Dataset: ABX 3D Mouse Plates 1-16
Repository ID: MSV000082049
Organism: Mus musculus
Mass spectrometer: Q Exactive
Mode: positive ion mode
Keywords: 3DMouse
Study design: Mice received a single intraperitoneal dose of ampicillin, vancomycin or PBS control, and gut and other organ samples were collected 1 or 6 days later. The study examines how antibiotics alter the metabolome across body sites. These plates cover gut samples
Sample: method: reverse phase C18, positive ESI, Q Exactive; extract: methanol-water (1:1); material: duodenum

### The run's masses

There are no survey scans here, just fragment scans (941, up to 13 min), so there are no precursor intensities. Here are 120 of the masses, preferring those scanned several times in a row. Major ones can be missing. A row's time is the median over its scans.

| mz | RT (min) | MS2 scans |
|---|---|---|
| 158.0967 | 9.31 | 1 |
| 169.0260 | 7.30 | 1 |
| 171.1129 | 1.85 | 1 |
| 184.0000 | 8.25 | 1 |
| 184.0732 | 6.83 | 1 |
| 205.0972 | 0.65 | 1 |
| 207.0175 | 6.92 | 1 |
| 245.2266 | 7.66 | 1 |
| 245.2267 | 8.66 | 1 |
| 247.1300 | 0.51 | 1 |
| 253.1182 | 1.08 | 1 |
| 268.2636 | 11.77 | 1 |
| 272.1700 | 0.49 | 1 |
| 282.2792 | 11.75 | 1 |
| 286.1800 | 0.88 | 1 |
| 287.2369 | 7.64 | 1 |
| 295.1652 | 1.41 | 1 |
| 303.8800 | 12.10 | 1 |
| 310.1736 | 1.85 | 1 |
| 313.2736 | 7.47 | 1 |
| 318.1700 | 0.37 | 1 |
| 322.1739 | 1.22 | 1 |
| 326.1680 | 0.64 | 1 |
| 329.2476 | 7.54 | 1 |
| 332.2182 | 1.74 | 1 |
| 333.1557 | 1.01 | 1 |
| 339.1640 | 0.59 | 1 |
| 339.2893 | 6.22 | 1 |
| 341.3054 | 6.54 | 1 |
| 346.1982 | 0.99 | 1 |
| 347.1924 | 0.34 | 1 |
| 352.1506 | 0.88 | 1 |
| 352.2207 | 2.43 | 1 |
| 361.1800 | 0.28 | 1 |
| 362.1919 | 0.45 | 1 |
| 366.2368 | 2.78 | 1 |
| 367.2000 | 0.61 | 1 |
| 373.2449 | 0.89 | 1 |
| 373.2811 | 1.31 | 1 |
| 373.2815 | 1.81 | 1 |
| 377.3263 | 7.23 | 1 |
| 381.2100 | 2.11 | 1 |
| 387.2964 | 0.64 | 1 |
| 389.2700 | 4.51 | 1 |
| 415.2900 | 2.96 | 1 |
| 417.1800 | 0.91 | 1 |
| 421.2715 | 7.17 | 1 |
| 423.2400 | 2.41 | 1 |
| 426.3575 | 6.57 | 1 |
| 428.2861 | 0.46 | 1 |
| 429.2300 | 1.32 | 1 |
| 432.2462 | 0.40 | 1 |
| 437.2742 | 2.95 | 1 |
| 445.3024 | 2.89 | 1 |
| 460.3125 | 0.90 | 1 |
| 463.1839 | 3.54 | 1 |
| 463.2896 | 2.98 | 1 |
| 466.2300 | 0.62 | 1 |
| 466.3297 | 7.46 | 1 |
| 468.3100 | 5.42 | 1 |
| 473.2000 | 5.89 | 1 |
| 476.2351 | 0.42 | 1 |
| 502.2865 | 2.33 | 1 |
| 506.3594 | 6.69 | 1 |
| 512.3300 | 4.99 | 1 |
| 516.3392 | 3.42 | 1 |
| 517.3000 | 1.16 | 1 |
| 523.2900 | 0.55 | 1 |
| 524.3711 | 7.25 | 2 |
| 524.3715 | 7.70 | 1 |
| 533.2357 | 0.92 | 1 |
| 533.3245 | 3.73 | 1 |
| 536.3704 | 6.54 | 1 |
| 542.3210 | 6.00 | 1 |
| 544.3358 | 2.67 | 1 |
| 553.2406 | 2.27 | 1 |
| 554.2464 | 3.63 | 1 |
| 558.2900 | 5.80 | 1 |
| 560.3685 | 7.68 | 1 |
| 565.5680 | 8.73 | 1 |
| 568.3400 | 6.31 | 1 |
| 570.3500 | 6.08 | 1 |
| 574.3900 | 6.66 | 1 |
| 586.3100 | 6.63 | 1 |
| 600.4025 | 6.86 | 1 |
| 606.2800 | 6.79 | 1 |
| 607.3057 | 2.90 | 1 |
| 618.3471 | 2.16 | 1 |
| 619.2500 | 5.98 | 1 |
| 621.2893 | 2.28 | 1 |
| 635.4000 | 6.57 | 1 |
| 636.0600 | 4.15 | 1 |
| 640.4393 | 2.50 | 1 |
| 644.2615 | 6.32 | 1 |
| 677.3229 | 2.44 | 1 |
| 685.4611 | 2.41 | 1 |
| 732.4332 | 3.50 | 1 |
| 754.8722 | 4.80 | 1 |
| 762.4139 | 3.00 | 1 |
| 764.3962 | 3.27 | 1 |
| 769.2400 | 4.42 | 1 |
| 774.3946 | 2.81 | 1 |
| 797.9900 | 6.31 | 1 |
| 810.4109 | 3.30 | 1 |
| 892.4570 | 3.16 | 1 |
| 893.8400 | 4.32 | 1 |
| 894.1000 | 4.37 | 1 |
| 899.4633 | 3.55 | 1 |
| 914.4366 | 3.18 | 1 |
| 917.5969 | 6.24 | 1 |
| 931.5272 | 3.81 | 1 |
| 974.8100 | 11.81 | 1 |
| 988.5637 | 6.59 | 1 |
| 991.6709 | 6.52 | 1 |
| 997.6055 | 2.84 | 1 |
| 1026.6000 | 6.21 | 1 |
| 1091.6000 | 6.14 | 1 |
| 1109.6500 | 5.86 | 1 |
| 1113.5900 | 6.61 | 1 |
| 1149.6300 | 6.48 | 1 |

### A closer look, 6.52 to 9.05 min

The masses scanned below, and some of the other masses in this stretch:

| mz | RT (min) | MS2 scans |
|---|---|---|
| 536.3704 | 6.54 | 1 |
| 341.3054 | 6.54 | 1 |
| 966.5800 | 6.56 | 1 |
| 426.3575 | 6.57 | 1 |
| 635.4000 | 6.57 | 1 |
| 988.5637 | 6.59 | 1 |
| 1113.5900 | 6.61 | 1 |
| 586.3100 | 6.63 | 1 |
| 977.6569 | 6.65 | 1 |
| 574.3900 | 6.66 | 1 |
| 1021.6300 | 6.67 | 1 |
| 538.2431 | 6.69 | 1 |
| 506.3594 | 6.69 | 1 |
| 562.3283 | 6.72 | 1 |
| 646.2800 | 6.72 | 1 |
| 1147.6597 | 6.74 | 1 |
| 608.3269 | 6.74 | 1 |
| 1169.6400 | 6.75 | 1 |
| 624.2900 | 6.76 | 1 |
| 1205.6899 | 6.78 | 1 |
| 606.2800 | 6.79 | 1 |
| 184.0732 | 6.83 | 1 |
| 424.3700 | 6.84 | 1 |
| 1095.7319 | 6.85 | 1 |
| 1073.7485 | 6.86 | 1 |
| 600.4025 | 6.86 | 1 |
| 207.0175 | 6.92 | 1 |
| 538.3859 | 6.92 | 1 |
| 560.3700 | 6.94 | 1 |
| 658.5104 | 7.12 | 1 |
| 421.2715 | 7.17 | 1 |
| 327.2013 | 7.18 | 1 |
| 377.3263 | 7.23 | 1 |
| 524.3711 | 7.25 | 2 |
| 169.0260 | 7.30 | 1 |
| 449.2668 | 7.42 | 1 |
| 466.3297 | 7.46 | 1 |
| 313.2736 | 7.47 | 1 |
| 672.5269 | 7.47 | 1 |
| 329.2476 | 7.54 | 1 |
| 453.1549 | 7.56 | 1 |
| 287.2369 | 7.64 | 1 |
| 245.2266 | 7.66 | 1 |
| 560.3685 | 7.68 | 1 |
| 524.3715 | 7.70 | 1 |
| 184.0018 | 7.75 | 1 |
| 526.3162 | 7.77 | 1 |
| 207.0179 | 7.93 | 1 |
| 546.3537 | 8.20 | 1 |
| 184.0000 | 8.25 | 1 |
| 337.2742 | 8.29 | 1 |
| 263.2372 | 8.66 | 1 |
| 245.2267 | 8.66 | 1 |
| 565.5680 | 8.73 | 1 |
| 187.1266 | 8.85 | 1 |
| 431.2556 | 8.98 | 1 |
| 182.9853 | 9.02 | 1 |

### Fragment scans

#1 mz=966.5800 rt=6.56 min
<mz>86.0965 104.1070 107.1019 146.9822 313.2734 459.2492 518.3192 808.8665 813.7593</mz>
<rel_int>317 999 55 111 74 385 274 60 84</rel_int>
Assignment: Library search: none. No confident formula. Small ions: 104.1070 C5H14NO+, 86.0965 C5H12N+.

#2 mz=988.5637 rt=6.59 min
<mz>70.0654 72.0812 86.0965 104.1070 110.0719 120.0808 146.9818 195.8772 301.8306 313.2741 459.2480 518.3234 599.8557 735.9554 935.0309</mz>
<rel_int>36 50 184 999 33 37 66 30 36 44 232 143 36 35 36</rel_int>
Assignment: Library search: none. No confident formula. Small ions: 104.1070 C5H14NO+, 86.0965 C5H12N+, 72.0812 C4H10N+.

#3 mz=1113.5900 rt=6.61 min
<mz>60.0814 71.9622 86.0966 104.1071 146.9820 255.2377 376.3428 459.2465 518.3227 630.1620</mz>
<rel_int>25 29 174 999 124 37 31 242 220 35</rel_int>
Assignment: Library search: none. No confident formula. Small ions: 104.1071 C5H14NO+, 86.0966 C5H12N+.

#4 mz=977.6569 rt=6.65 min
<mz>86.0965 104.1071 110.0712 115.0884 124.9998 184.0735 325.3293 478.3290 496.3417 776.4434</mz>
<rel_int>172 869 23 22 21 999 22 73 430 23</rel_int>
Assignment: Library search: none. No confident formula. Small ions: 104.1071 C5H14NO+, 86.0965 C5H12N+.

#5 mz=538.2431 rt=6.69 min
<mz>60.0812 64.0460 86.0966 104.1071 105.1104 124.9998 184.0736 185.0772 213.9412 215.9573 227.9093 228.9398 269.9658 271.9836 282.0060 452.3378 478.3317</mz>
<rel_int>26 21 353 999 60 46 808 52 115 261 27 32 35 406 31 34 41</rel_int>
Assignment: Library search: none. No confident formula. Small ions: 104.1071 C5H14NO+, 86.0966 C5H12N+.

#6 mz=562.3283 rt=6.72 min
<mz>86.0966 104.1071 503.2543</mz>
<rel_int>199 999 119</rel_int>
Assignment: Tentatively the lipid LPC 18:0 (C26H54NO7P, [M+K]+).
Peak assignments: 503.2543 C23H45KO7P+ loss of C3H9N; 104.1071 C5H14NO+; 86.0966 C5H12N+

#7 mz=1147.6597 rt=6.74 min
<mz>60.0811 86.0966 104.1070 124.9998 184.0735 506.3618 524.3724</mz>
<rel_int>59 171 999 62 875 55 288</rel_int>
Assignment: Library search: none. No confident formula. Small ions: 104.1070 C5H14NO+, 86.0966 C5H12N+, 60.0811 C3H10N+.

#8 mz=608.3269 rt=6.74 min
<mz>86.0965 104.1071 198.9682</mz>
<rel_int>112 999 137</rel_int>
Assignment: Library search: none. No confident formula. Small ions: 104.1071 C5H14NO+, 86.0965 C5H12N+.

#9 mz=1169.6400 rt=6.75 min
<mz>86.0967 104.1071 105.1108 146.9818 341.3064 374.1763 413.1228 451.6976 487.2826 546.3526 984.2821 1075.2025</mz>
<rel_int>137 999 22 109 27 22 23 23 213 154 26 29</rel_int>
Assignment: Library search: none. No confident formula. Small ions: 104.1071 C5H14NO+, 86.0967 C5H12N+.

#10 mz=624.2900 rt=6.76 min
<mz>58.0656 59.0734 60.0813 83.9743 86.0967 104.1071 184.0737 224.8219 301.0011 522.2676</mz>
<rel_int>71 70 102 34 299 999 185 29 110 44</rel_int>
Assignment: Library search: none. No confident formula. Small ions: 104.1071 C5H14NO+, 86.0967 C5H12N+, 60.0813 C3H10N+, 58.0656 C3H8N+.

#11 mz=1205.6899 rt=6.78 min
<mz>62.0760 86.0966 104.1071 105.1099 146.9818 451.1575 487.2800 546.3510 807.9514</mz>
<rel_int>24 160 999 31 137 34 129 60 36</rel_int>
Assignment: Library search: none. No confident formula. Small ions: 104.1071 C5H14NO+, 86.0966 C5H12N+.

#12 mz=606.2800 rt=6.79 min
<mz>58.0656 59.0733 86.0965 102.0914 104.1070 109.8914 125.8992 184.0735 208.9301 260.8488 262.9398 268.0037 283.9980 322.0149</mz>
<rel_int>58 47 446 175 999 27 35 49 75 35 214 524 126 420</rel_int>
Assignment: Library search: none. No confident formula. Small ions: 104.1070 C5H14NO+, 102.0914 C5H12NO+, 86.0965 C5H12N+, 58.0656 C3H8N+.

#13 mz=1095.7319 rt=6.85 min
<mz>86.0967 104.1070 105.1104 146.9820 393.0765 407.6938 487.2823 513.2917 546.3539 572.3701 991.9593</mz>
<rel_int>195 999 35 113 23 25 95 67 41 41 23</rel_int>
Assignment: Probably LPC 20:2, C28H54NO7P, as [2M+H]+. Another ion of the same compound would help confirm this.
Peak assignments: 104.1070 C5H14NO+; 86.0967 C5H12N+

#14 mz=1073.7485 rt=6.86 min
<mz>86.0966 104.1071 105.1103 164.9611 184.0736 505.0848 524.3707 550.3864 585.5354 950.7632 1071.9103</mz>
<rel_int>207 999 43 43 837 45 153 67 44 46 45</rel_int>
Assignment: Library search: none. No confident formula. Small ions: 104.1071 C5H14NO+, 86.0966 C5H12N+.

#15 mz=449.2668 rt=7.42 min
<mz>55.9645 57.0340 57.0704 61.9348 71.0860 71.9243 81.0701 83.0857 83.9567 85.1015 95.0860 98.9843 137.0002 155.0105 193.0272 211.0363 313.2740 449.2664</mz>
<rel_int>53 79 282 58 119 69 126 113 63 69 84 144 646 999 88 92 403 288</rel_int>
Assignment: Ion C22H42O7P+, likely [M+H]+ of C22H41O7P; structure open. Another ion of the same compound would help confirm this.
Peak assignments: 449.2664 C22H42O7P+ precursor; 313.2740 C19H37O3+; 211.0363 C6H12O6P+; 155.0105 C3H8O5P+; 137.0002 C3H6O4P+; 98.9843 H4O4P+; 95.0860 C7H11+; 85.1015 C6H13+; 83.0857 C6H11+; 81.0701 C6H9+; 71.0860 C5H11+; 57.0704 C4H9+; 57.0340 C3H5O+

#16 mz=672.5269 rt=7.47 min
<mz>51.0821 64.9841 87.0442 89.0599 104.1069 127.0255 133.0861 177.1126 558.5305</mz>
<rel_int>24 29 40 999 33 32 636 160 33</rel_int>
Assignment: Ion C34H74NO11+, likely [M+NH4]+ of C34H70O11; structure open. Class: Organooxygen compounds.
Candidates for C34H70O11 [M+NH4]+, with the chance of each: 28% CCCCCCCCCCCCCCOCCOCCOCCOCCOCCOCCOCCOCCOCCOCCO; 5% CCCCCCCCCCCCC(C)OCCOCCOCCOCCOCCOCCOCCOCCOCCOCCO (in silico); 67% other
Peak assignments: 177.1126 C8H17O4+; 133.0861 C6H13O3+; 89.0599 C4H9O2+; 87.0442 C4H7O2+

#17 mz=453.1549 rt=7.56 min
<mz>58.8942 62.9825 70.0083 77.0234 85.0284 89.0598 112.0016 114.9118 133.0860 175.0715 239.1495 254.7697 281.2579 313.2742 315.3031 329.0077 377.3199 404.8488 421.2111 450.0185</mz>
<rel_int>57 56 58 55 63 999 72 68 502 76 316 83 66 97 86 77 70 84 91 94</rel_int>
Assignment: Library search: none. Candidate ion formulas, none certain: C25H25O8+, score 0.29. Small ions: 133.0860 C6H13O3+, 89.0598 C4H9O2+, 85.0284 C4H5O2+, 77.0234 C2H5O3+.

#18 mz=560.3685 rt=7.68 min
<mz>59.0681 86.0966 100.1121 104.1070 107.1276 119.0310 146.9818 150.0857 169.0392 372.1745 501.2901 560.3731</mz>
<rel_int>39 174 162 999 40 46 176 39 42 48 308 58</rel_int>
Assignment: Probably LPC 19:0, C27H56NO7P, as [M+Na]+.
Peak assignments: 560.3731 C27H56NNaO7P+ precursor; 146.9818 C2H5NaO4P+; 104.1070 C5H14NO+; 100.1121 C6H14N+; 86.0966 C5H12N+

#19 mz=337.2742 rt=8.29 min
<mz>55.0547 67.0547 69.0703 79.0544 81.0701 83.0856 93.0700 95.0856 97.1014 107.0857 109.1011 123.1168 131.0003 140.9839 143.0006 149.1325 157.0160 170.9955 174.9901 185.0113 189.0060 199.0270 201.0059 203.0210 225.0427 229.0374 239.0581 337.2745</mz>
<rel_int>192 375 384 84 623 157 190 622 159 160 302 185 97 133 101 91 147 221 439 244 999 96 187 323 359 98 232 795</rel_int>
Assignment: The ion is C21H37O3+.

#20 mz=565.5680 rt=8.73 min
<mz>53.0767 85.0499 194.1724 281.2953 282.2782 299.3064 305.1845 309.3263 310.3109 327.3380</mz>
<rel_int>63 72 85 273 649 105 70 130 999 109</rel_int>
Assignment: [M+H]+ of C36H72N2O2; probably N-[2-(hexadecanoylamino)ethyl]octadecanamide, CCCCCCCCCCCCCCCCCC(=O)NCCNC(=O)CCCCCCCCCCCCCCC or a near isomer. Class: Fatty Acyls.
Peak assignments: 327.3380 C20H43N2O+; 310.3109 C20H40NO+; 309.3263 C20H41N2+; 299.3064 C18H39N2O+; 281.2953 C18H37N2+

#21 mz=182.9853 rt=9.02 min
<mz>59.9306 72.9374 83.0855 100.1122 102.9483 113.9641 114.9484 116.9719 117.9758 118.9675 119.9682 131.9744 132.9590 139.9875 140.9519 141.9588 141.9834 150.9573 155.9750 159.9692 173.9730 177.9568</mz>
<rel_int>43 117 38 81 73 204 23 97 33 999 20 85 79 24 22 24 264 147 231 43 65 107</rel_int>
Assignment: Likely inorganic or metal-containing ion.

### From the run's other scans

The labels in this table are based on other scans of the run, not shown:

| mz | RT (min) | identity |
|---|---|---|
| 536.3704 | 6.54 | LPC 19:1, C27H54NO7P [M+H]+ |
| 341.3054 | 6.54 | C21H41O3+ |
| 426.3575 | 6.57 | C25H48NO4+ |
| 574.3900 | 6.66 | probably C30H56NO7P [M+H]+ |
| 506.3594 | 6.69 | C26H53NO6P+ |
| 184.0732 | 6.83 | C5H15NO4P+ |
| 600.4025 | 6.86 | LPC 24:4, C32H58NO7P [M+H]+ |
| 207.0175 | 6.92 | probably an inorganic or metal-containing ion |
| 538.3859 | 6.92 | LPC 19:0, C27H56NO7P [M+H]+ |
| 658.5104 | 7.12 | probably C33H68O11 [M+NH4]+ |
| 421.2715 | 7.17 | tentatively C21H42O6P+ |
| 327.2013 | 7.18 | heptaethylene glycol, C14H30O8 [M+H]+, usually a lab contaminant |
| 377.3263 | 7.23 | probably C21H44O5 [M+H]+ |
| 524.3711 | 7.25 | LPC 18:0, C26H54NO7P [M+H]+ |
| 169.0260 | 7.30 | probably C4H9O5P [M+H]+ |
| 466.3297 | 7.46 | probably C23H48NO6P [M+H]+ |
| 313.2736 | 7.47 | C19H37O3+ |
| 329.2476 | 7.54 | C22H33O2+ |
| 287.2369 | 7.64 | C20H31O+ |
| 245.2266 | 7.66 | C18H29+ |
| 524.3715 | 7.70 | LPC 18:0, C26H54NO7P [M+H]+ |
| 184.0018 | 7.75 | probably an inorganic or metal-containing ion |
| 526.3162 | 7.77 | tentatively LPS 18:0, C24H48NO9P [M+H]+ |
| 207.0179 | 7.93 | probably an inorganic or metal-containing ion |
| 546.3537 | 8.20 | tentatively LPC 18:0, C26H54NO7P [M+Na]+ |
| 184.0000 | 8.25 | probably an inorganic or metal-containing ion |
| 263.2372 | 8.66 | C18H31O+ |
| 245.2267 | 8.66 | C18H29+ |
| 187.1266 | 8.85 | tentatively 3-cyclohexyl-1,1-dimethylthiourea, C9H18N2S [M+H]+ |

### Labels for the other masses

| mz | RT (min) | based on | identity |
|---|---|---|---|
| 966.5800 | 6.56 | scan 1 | unknown |
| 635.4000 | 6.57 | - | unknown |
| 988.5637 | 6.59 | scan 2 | unknown |
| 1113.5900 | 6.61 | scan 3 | unknown |
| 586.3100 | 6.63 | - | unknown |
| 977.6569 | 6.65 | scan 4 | unknown |
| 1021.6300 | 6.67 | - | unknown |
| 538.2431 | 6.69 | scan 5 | unknown |
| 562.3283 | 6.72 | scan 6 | tentatively LPC 18:0, C26H54NO7P [M+K]+ |
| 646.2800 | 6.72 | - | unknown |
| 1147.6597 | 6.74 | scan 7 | unknown |
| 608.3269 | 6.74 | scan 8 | unknown |
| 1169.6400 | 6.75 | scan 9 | unknown |
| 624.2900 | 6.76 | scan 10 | unknown |
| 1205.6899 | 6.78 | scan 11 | unknown |
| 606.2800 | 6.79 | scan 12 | unknown |
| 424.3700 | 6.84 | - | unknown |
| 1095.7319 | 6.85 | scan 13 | likely LPC 20:2, C28H54NO7P [2M+H]+ |
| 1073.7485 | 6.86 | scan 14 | unknown |
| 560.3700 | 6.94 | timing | probably [M+Na]+ of the molecule that gives 538.3859 (LPC 19:0) |
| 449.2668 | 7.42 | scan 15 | probably C22H41O7P [M+H]+ |
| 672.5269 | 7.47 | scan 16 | probably C34H70O11 [M+NH4]+, in a PEG-type series, so probably a contaminant |
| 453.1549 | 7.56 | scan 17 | unknown |
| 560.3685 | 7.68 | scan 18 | likely LPC 19:0, C27H56NO7P [M+Na]+ |
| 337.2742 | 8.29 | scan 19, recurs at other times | probably C21H37O3+ (perhaps background, or a peak's tail) |
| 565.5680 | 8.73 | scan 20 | likely N-[2-(hexadecanoylamino)ethyl]octadecanamide or an isomer, C36H72N2O2 [M+H]+, usually a lab contaminant |
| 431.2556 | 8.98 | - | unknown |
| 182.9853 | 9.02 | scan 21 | probably an inorganic or metal-containing ion |

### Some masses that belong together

- At 6.92 min, 2 masses probably come from one molecule, LPC 19:0 (C27H56NO7P): 538.3859 [M+H]+ and 560.3700 [M+Na]+.